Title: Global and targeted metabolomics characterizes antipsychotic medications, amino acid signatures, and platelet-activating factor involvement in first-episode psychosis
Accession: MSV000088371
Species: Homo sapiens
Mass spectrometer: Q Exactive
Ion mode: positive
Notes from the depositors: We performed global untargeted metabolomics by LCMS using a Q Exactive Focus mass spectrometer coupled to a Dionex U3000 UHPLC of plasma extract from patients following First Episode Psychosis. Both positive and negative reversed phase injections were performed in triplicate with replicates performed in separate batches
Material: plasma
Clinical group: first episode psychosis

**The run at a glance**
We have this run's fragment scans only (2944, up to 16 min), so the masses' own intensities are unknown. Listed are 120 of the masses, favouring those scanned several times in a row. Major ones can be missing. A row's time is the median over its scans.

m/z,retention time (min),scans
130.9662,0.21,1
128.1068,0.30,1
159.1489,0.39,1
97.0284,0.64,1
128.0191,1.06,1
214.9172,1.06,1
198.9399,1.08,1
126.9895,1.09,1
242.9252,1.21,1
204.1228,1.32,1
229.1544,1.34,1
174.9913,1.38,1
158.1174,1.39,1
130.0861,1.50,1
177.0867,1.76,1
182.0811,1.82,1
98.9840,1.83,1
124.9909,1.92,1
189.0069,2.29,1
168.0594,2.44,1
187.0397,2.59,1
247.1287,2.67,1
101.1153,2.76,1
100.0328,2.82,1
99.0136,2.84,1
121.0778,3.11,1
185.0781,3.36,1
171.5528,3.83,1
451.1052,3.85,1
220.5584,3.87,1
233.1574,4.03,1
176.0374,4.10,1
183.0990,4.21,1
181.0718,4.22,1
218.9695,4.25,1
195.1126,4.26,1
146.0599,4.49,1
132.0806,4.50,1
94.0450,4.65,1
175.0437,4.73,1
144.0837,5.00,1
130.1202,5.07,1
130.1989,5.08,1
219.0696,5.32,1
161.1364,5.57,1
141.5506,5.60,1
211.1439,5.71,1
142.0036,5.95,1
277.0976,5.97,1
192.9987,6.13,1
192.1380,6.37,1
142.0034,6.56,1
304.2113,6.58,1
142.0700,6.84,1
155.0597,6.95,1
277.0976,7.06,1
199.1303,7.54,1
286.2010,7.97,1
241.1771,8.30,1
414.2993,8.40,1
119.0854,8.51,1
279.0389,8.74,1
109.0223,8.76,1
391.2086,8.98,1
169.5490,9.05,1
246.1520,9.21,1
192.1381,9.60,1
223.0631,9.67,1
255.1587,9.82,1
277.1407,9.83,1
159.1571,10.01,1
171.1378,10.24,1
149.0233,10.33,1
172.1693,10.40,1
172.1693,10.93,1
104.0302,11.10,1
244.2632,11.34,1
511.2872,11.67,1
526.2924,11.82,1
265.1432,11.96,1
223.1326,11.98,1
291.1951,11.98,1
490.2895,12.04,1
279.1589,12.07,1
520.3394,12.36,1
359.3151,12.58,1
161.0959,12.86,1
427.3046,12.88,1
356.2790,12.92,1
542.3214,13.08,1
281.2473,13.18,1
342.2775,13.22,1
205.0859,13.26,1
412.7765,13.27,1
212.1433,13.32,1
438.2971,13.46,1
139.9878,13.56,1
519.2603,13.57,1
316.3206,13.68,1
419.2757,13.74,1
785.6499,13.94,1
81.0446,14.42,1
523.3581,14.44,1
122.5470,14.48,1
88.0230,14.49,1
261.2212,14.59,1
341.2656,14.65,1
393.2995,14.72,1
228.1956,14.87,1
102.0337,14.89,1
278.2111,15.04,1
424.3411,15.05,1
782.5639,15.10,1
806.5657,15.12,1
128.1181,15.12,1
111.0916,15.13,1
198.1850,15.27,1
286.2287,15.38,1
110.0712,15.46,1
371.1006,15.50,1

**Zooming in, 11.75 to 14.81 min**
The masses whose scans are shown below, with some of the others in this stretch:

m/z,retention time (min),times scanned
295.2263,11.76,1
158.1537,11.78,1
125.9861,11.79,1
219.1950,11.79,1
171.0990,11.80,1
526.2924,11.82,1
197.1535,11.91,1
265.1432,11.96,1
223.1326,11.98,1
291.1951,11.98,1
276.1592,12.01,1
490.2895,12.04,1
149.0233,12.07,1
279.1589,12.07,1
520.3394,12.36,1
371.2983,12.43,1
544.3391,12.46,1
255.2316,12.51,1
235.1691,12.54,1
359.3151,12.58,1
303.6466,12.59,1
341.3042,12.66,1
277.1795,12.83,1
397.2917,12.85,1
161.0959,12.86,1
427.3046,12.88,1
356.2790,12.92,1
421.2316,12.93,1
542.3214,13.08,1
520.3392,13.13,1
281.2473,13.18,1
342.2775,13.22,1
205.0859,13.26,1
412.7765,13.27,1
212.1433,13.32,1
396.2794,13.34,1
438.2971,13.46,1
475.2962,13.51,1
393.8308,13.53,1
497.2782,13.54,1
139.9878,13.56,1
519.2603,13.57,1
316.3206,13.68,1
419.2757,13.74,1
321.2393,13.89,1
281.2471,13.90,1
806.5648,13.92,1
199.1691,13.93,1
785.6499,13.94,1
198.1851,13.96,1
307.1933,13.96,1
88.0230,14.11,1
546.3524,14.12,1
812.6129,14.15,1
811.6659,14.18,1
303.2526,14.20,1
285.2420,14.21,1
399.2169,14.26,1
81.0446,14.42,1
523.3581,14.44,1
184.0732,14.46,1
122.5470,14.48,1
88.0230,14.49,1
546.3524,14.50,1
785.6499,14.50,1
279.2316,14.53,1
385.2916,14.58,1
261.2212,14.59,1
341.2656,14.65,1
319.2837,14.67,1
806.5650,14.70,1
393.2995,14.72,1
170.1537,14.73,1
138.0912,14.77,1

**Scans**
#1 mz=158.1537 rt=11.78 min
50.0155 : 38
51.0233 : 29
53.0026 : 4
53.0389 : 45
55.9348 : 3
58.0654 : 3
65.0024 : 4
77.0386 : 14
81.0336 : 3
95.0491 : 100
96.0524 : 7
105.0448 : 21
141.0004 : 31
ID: Best ion formula, uncertain: C9H20NO+. This spectrum alone may not be enough to confirm it. Much of the strong signal is not assigned to this ion.

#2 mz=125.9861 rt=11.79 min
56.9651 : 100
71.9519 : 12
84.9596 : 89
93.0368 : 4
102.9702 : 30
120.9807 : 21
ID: Reads as inorganic or metal-containing ion. Confidence 0.80.

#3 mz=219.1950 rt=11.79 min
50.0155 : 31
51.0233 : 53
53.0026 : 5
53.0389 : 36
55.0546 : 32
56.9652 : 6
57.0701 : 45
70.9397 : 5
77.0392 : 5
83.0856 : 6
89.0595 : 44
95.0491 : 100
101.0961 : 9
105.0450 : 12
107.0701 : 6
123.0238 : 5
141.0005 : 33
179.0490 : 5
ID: Ion formula C12H27O3+; adduct and structure open. Confidence 0.96.
Annotated peaks: 107.0701: C4H11O3+ (loss of C8H16) | 101.0961: C6H13O+ (loss of C6H14O2) | 83.0856: C6H11+ | 57.0701: C4H9+ (loss of C8H18O3) | 55.0546: C4H7+ | 53.0389: C4H5+ | 51.0233: C4H3+

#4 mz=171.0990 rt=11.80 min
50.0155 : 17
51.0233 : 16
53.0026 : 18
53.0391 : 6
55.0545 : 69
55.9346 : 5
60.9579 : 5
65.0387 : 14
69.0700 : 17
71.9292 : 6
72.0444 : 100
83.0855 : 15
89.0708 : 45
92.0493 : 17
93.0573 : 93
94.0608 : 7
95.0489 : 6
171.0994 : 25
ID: Ion formula C12H12N+; adduct and structure open. The selected precursor is its M+1 isotope peak. Confidence 0.98.

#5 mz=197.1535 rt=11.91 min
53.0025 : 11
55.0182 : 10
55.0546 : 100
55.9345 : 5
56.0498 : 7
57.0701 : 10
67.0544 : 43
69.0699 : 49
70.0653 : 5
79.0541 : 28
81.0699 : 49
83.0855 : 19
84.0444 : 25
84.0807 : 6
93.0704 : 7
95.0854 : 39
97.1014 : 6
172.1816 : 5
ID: Ion formula C12H21O2+; adduct and structure open. Confidence 1.00.
Annotated peaks: 97.1014: C7H13+ (loss of C5H8O2) | 95.0854: C7H11+ (loss of C5H10O2) | 93.0704: C7H9+ (loss of C5H12O2) | 83.0855: C6H11+ (loss of C6H10O2) | 81.0699: C6H9+ (loss of C6H12O2) | 79.0541: C6H7+ (loss of C6H14O2) | 69.0699: C5H9+ (loss of C7H12O2) | 67.0544: C5H7+ (loss of C7H14O2) | 57.0701: C4H9+ (loss of C8H12O2) | 55.0546: C4H7+ (loss of C8H14O2) | 55.0182: C3H3O+ (loss of C9H18O) | 53.0025: C3HO+ (loss of C9H20O)

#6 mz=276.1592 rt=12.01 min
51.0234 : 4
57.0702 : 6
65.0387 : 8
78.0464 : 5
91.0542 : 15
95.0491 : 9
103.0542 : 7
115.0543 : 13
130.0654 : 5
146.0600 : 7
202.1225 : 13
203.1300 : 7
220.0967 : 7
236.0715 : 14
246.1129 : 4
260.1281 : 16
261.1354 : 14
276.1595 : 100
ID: C16H22NO3+; most likely C16H21NO3 as [M+H]+. No structure assigned. Confidence 0.93. Class: Benzoxazoles.
Annotated peaks: 276.1595: precursor | 261.1354: C15H19NO3+• | 260.1281: C15H18NO3+ (loss of CH4) | 246.1129: C14H16NO3+ (loss of C2H6) | 220.0967: C12H14NO3+ (loss of C4H8) | 203.1300: C13H17NO+• | 202.1225: C13H16NO+ (loss of C3H6O2) | 146.0600: C9H8NO+ (loss of C7H14O2) | 130.0654: C9H8N+ (loss of C7H14O3) | 115.0543: C9H7+ (loss of C7H15NO3) | 103.0542: C8H7+ (loss of C8H15NO3) | 95.0491: C6H7O+ (loss of C10H15NO2) | 91.0542: C7H7+ (loss of C9H15NO3) | 78.0464: C6H6+• | 65.0387: C5H5+ | 57.0702: C4H9+ | 51.0234: C4H3+

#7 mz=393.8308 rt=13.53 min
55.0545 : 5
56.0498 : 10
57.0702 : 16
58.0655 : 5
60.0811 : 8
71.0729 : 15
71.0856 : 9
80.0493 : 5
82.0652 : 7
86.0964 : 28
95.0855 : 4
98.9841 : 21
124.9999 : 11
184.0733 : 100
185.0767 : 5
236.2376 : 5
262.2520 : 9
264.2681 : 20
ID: Fragments with one fitting formula: 86.0964 C5H12N+, 82.0652 C5H8N+, 71.0856 C5H11+, 60.0811 C3H10N+, 57.0702 C4H9+, 56.0498 C3H6N+.

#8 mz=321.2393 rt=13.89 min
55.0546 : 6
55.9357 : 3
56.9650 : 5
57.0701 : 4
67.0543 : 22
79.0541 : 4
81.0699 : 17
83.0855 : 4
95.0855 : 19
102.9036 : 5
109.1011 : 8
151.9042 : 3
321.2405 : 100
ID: Ion formula C18H34NaO3+; adduct and structure open. This ion alone may not settle the call. Confidence 0.98.
Annotated peaks: 321.2405: precursor | 109.1011: C8H13+ | 95.0855: C7H11+ | 83.0855: C6H11+ | 81.0699: C6H9+ | 79.0541: C6H7+ | 67.0543: C5H7+ | 57.0701: C4H9+ | 55.0546: C4H7+

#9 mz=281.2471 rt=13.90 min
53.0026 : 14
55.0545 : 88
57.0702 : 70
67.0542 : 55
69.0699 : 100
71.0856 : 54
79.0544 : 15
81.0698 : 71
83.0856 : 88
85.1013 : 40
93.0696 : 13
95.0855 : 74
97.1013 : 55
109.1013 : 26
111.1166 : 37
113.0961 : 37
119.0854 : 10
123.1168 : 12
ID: Ion formula C18H33O2+; adduct and structure open. Confidence 1.00.
Annotated peaks: 123.1168: C9H15+ (loss of C9H18O2) | 119.0854: C9H11+ | 113.0961: C7H13O+ (loss of C11H20O) | 111.1166: C8H15+ (loss of C10H18O2) | 109.1013: C8H13+ (loss of C10H20O2) | 97.1013: C7H13+ (loss of C11H20O2) | 95.0855: C7H11+ (loss of C11H22O2) | 93.0696: C7H9+ (loss of C11H24O2) | 85.1013: C6H13+ (loss of C12H20O2) | 83.0856: C6H11+ (loss of C12H22O2) | 81.0698: C6H9+ | 79.0544: C6H7+ | 71.0856: C5H11+ | 69.0699: C5H9+ | 67.0542: C5H7+ | 57.0702: C4H9+ | 55.0545: C4H7+ | 53.0026: C3HO+

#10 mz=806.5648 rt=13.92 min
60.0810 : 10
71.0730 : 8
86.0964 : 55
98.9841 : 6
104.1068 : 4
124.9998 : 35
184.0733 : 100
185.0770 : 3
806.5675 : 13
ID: Lipid: PC 38:6 (C46H80NO8P, [M+H]+).
Annotated peaks: 806.5675: precursor | 184.0733: C5H15NO4P+ | 124.9998: C2H6O4P+ | 98.9841: H4O4P+ | 86.0964: C5H12N+ | 60.0810: C3H10N+

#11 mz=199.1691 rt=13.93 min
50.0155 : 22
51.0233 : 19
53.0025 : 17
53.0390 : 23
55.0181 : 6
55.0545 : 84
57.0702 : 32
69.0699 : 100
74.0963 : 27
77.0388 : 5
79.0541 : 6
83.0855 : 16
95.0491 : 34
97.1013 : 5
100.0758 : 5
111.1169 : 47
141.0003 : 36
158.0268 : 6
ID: C12H23O2+; most likely C12H22O2 as [M+H]+. No structure assigned. Confidence 0.97.
Annotated peaks: 111.1169: C8H15+ (loss of C4H8O2) | 97.1013: C7H13+ (loss of C5H10O2) | 95.0491: C6H7O+ | 83.0855: C6H11+ (loss of C6H12O2) | 79.0541: C6H7+ | 77.0388: C6H5+ | 69.0699: C5H9+ (loss of C7H14O2) | 57.0702: C4H9+ (loss of C8H14O2) | 55.0545: C4H7+ (loss of C8H16O2) | 55.0181: C3H3O+ (loss of C9H20O) | 53.0390: C4H5+ (loss of C8H18O2) | 53.0025: C3HO+ | 51.0233: C4H3+ | 50.0155: C4H2+•
Chance of each structure for C12H22O2 [M+H]+: 0.20 Citronellyloxyacetaldehyde, CC(C)=CCCC(C)CCOCC=O | 0.09 Citronellyl acetate, CC(=O)OCCC(C)CCC=C(C)C | 0.71 other

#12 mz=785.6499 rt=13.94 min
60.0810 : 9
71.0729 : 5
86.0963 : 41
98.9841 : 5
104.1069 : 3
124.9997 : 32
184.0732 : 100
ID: SM 40:2;O2, C45H89N2O6P, [M+H]+; sphingomyelin by its class-specific fragments. Only the total of carbons and double bonds is known.
Annotated peaks: 184.0732: C5H15NO4P+ | 124.9997: C2H6O4P+ | 98.9841: H4O4P+ | 86.0963: C5H12N+ | 60.0810: C3H10N+

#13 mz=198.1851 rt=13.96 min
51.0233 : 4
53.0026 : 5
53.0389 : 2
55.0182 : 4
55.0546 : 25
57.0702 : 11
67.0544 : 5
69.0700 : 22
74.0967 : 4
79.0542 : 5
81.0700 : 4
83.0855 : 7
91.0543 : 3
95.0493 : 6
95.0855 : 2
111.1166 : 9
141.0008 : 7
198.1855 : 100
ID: C12H24NO+; most likely C12H23NO as [M+H]+. No structure assigned. Confidence 0.98.
Annotated peaks: 198.1855: precursor | 111.1166: C8H15+ (loss of C4H9NO) | 95.0855: C7H11+ (loss of C5H13NO) | 95.0493: C6H7O+ | 91.0543: C7H7+ | 83.0855: C6H11+ (loss of C6H13NO) | 81.0700: C6H9+ (loss of C6H15NO) | 79.0542: C6H7+ | 74.0967: C4H12N+ (loss of C8H12O) | 69.0700: C5H9+ (loss of C7H15NO) | 67.0544: C5H7+ (loss of C7H17NO) | 57.0702: C4H9+ (loss of C8H15NO) | 55.0546: C4H7+ (loss of C8H17NO) | 55.0182: C3H3O+ (loss of C9H21N) | 53.0389: C4H5+ (loss of C8H19NO) | 53.0026: C3HO+ | 51.0233: C4H3+
Chance of each structure for C12H23NO [M+H]+: 0.30 Azacyclotridecan-2-one, O=C1CCCCCCCCCCCN1 | 0.70 other

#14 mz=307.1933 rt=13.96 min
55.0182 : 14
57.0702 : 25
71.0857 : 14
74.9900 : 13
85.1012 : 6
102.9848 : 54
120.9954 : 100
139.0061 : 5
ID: C15H31O4S+; most likely C15H30O4S as [M+H]+. No structure assigned. Confidence 0.99.
Annotated peaks: 139.0061: C3H7O4S+ (loss of C12H24) | 120.9954: C3H5O3S+ (loss of C12H26O) | 102.9848: C3H3O2S+ | 85.1012: C6H13+ | 74.9900: C2H3OS+ | 71.0857: C5H11+ | 57.0702: C4H9+ | 55.0182: C3H3O+
Chance of each structure for C15H30O4S [M+H]+: 0.16 3-dodecylsulfonylpropanoic acid, CCCCCCCCCCCCS(=O)(=O)CCC(=O)O | 0.84 other

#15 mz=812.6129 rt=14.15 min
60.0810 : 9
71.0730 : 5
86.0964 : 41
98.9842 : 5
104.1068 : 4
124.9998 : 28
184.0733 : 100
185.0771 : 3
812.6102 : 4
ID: Level 3: PC 38:3 | C46H86NO8P | [M+H]+.
Annotated peaks: 812.6102: precursor | 184.0733: C5H15NO4P+ | 124.9998: C2H6O4P+ | 98.9842: H4O4P+ | 86.0964: C5H12N+ | 60.0810: C3H10N+

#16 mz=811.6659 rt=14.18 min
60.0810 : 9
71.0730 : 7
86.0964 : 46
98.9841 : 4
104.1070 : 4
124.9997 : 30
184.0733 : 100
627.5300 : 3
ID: Level 3: SM 42:3;O2 | C47H91N2O6P | [M+H]+.
Annotated peaks: 184.0733: C5H15NO4P+ | 124.9997: C2H6O4P+ | 98.9841: H4O4P+ | 86.0964: C5H12N+ | 60.0810: C3H10N+

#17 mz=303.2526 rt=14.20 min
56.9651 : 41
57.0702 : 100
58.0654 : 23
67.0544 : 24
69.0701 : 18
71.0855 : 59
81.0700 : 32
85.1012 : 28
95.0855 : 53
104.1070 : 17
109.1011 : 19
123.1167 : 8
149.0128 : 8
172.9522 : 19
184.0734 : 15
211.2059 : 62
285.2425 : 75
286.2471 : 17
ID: A weak lead: MG 14:0, C17H34O4, [M+H]+. Confidence 0.51.
Annotated peaks: 285.2425: C17H33O3+ (loss of H2O) | 211.2059: C14H27O+ (loss of C3H8O3) | 123.1167: C9H15+ | 109.1011: C8H13+ | 95.0855: C7H11+ | 85.1012: C6H13+ | 81.0700: C6H9+ | 71.0855: C5H11+ | 69.0701: C5H9+ | 67.0544: C5H7+ | 57.0702: C4H9+

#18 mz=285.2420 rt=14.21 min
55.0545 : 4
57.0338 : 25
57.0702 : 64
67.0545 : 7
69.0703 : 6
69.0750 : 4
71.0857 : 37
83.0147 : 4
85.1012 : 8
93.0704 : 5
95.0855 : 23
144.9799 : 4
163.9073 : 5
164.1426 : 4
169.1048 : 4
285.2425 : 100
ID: Elutes with scan 17, and together they fit one molecule, C17H34O4, as [M+H]+ there and [M+H-H2O]+ here. The ion is then C17H33O3+.
Annotated peaks: 285.2425: precursor | 95.0855: C7H11+ (loss of C10H22O3) | 93.0704: C7H9+ | 85.1012: C6H13+ | 71.0857: C5H11+ | 69.0703: C5H9+ | 67.0545: C5H7+ | 57.0702: C4H9+ | 57.0338: C3H5O+ | 55.0545: C4H7+

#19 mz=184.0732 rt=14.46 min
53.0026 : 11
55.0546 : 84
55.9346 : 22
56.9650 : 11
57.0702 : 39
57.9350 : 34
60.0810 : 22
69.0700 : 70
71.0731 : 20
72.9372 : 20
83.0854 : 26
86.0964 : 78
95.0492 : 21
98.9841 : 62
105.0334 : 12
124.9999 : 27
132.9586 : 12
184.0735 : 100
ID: Ion formula C5H15NO4P+; adduct and structure open. Possibly formed in the source. Confidence 0.98.
Annotated peaks: 184.0735: precursor | 124.9999: C2H6O4P+ (loss of C3H9N) | 98.9841: H4O4P+ (loss of C5H11N) | 86.0964: C5H12N+ (loss of H3PO4) | 69.0700: C5H9+ | 60.0810: C3H10N+ (loss of C2H5O4P) | 57.0702: C4H9+ (loss of CH6NO4P) | 55.0546: C4H7+ | 53.0026: C3HO+

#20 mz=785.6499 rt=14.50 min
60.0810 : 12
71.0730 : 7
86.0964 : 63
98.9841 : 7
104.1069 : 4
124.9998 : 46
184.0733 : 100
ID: Lipid: SM 40:2;O2 (C45H89N2O6P, [M+H]+).
Annotated peaks: 184.0733: C5H15NO4P+ | 124.9998: C2H6O4P+ | 104.1069: C5H14NO+ | 98.9841: H4O4P+ | 86.0964: C5H12N+ | 60.0810: C3H10N+

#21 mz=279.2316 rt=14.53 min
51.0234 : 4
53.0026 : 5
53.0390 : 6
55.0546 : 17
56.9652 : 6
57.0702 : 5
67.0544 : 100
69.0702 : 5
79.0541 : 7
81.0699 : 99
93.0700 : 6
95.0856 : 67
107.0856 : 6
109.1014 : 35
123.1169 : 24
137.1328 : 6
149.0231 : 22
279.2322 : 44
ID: Ion formula C18H31O2+; adduct and structure open. Confidence 1.00.
Annotated peaks: 279.2322: precursor | 137.1328: C10H17+ (loss of C8H14O2) | 123.1169: C9H15+ (loss of C9H16O2) | 109.1014: C8H13+ (loss of C10H18O2) | 107.0856: C8H11+ (loss of C10H20O2) | 95.0856: C7H11+ (loss of C11H20O2) | 93.0700: C7H9+ (loss of C11H22O2) | 81.0699: C6H9+ (loss of C12H22O2) | 79.0541: C6H7+ | 69.0702: C5H9+ | 67.0544: C5H7+ | 57.0702: C4H9+ | 55.0546: C4H7+ | 53.0390: C4H5+ | 53.0026: C3HO+ | 51.0234: C4H3+

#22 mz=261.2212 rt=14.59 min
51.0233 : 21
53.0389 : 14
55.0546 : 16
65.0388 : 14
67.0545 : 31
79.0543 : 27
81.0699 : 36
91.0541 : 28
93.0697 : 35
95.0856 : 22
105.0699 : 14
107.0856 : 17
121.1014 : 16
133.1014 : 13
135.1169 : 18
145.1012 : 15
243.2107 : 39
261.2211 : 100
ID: Ion formula C18H29O+; adduct and structure open. Confidence 1.00.
Annotated peaks: 261.2211: precursor | 243.2107: C18H27+ (loss of H2O) | 145.1012: C11H13+ (loss of C7H16O) | 135.1169: C10H15+ (loss of C8H14O) | 133.1014: C10H13+ (loss of C8H16O) | 121.1014: C9H13+ (loss of C9H16O) | 107.0856: C8H11+ (loss of C10H18O) | 105.0699: C8H9+ (loss of C10H20O) | 95.0856: C7H11+ (loss of C11H18O) | 93.0697: C7H9+ (loss of C11H20O) | 91.0541: C7H7+ (loss of C11H22O) | 81.0699: C6H9+ (loss of C12H20O) | 79.0543: C6H7+ (loss of C12H22O) | 67.0545: C5H7+ (loss of C13H22O) | 65.0388: C5H5+ (loss of C13H24O) | 55.0546: C4H7+ | 53.0389: C4H5+ | 51.0233: C4H3+

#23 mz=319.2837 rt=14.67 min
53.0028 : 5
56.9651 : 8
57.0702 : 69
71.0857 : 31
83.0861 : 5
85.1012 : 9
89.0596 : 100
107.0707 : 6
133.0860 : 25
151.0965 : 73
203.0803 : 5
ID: [M+H]+, C18H38O4, CCCCCCCCCCCCOCCOCCOCCO, Triethylene Glycol Monododecyl Ether [level 2] Chain, branch and double-bond positions are not determined.
Annotated peaks: 151.0965: C6H15O4+ (loss of C12H24) | 107.0707: C4H11O3+ | 85.1012: C6H13+ | 71.0857: C5H11+ | 57.0702: C4H9+

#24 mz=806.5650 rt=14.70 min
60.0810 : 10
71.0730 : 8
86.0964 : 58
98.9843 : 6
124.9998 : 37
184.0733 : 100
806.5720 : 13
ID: Fragments are those of a phosphatidylcholine. Mass fits PC 38:6, C46H80NO8P, as [M+H]+.
Annotated peaks: 806.5720: precursor | 184.0733: C5H15NO4P+ | 124.9998: C2H6O4P+ | 98.9843: H4O4P+ | 86.0964: C5H12N+ | 60.0810: C3H10N+

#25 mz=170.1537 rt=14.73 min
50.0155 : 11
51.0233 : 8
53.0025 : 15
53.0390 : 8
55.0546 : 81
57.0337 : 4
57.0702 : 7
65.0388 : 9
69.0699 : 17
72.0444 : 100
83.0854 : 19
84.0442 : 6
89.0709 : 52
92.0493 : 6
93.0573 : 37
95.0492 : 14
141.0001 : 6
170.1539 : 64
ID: Ion formula C10H20NO+; adduct and structure open. Confidence 1.00.
Annotated peaks: 170.1539: precursor | 84.0442: C4H6NO+ (loss of C6H14) | 83.0854: C6H11+ (loss of C4H9NO) | 72.0444: C3H6NO+ (loss of C7H14) | 69.0699: C5H9+ (loss of C5H11NO) | 65.0388: C5H5+ | 57.0702: C4H9+ (loss of C6H11NO) | 57.0337: C3H5O+ (loss of C7H15N) | 55.0546: C4H7+ (loss of C6H13NO) | 53.0390: C4H5+ (loss of C6H15NO) | 53.0025: C3HO+ | 51.0233: C4H3+ | 50.0155: C4H2+•

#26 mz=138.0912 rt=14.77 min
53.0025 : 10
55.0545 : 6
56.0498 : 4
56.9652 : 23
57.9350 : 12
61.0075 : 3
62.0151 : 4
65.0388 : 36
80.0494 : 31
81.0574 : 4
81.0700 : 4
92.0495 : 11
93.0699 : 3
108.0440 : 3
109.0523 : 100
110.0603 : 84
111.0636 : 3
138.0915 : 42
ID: C8H12NO+; most likely C8H11NO as [M+H]+. No structure assigned. Confidence 0.99.
Annotated peaks: 138.0915: precursor | 110.0603: C6H8NO+ (loss of C2H4) | 109.0523: C6H7NO+• | 92.0495: C6H6N+ (loss of C2H6O) | 81.0700: C6H9+ (loss of C2H3NO) | 80.0494: C5H6N+ (loss of C3H6O) | 65.0388: C5H5+ (loss of C3H7NO) | 55.0545: C4H7+ (loss of C4H5NO) | 53.0025: C3HO+ (loss of C5H11N)
Chance of each structure for C8H11NO [M+H]+: 0.50 o-phenetidine, CCOc1ccccc1N | 0.11 p-phenetidine, CCOc1ccc(N)cc1 | 0.39 other

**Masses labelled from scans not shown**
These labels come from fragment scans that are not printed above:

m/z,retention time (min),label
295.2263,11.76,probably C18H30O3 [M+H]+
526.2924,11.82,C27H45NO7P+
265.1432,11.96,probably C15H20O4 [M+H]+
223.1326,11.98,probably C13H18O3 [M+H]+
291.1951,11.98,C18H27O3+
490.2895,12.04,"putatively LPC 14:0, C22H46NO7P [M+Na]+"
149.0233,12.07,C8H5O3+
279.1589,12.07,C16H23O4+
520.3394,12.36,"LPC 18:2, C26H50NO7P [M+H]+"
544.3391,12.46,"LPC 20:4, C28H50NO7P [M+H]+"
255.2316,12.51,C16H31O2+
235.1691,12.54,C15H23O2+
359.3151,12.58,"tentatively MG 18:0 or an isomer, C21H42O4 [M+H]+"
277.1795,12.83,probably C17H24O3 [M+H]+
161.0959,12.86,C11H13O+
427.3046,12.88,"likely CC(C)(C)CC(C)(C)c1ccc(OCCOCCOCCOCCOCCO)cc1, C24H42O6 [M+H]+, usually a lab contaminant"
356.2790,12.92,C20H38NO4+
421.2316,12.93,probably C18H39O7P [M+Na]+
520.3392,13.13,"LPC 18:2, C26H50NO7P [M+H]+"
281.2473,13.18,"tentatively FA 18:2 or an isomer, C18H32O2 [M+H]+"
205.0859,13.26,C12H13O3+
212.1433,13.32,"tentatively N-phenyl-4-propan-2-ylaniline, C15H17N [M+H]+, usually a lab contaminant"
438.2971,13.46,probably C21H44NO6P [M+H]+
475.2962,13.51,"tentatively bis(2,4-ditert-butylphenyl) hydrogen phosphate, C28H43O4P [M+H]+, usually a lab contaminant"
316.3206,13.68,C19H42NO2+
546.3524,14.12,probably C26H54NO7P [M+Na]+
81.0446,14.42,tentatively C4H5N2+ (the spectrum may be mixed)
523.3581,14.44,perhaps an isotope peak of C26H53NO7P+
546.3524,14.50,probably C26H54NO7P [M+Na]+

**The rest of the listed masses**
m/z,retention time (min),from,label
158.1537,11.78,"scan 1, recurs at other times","tentatively C9H20NO+ (the spectrum may be mixed) (perhaps background, or a peak's tail)"
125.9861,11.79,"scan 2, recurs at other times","probably an inorganic or metal-containing ion (perhaps background, or a peak's tail)"
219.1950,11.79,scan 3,C12H27O3+
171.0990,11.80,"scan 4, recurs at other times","perhaps an isotope peak of C12H12N+ (perhaps background, or a peak's tail)"
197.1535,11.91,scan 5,C12H21O2+
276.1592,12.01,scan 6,probably C16H21NO3 [M+H]+
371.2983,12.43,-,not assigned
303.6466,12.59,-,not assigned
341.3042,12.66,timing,probably [M+H-H2O]+ of the molecule that gives 359.3151 (tentatively MG 18:0 or an isomer)
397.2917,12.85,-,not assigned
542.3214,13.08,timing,probably [M+Na]+ of the molecule that gives 520.3392 (LPC 18:2)
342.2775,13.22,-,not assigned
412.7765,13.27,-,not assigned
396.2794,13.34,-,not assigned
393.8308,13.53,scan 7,not assigned
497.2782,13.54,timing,"probably [M+Na]+ of the molecule that gives 475.2962 (C28H43O4P), usually a lab contaminant"
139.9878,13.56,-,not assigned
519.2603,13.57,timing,"probably [M+2Na-H]+ of the molecule that gives 475.2962 (C28H43O4P), usually a lab contaminant"
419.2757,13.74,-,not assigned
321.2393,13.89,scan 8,probably C18H34NaO3+
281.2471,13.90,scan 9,C18H33O2+
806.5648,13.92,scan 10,"PC 38:6, C46H80NO8P [M+H]+"
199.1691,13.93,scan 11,probably C12H22O2 [M+H]+
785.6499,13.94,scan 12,"SM 40:2;O2, C45H89N2O6P [M+H]+"
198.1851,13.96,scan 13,probably C12H23NO [M+H]+
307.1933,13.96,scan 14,probably C15H30O4S [M+H]+
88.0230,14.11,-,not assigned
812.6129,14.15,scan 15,"PC 38:3, C46H86NO8P [M+H]+"
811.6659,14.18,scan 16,"SM 42:3;O2, C47H91N2O6P [M+H]+"
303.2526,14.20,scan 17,"tentatively MG 14:0, C17H34O4 [M+H]+"
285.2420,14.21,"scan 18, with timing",probably [M+H-H2O]+ of the molecule that gives 303.2526 (tentatively MG 14:0)
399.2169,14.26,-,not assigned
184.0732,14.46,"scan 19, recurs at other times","C5H15NO4P+ (perhaps background, or a peak's tail)"
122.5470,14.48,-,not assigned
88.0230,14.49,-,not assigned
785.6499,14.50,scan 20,"SM 40:2;O2, C45H89N2O6P [M+H]+"
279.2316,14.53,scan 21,C18H31O2+
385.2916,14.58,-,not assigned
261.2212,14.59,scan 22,C18H29O+
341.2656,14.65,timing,"probably [M+Na]+ of the molecule that gives 319.2837 (putatively Triethylene Glycol Monododecyl Ether or an isomer), usually a lab contaminant"
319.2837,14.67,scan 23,"putatively Triethylene Glycol Monododecyl Ether or an isomer, C18H38O4 [M+H]+, usually a lab contaminant"
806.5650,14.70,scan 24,"PC 38:6, C46H80NO8P [M+H]+"
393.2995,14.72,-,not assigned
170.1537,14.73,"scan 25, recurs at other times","C10H20NO+ (perhaps background, or a peak's tail)"
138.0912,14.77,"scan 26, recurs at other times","probably C8H11NO [M+H]+ (perhaps background, or a peak's tail)"

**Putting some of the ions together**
- At 12.58 min, 2 masses probably come from one molecule, tentatively MG 18:0 or an isomer (C21H42O4): 359.3151 [M+H]+ and 341.3042 [M+H-H2O]+.
- At 13.13 min, 2 masses probably come from one molecule, LPC 18:2 (C26H50NO7P): 520.3392 [M+H]+ and 542.3214 [M+Na]+.
- At 13.51 min, 3 masses probably come from one molecule, tentatively bis(2,4-ditert-butylphenyl) hydrogen phosphate (C28H43O4P), usually a lab contaminant: 475.2962 [M+H]+, 497.2782 [M+Na]+ and 519.2603 [M+2Na-H]+.
- At 14.20 min, 2 masses probably come from one molecule, tentatively MG 14:0 (C17H34O4): 303.2526 [M+H]+ and 285.2420 [M+H-H2O]+.
- At 14.67 min, 2 masses probably come from one molecule, putatively Triethylene Glycol Monododecyl Ether or an isomer (C18H38O4), usually a lab contaminant: 319.2837 [M+H]+ and 341.2656 [M+Na]+.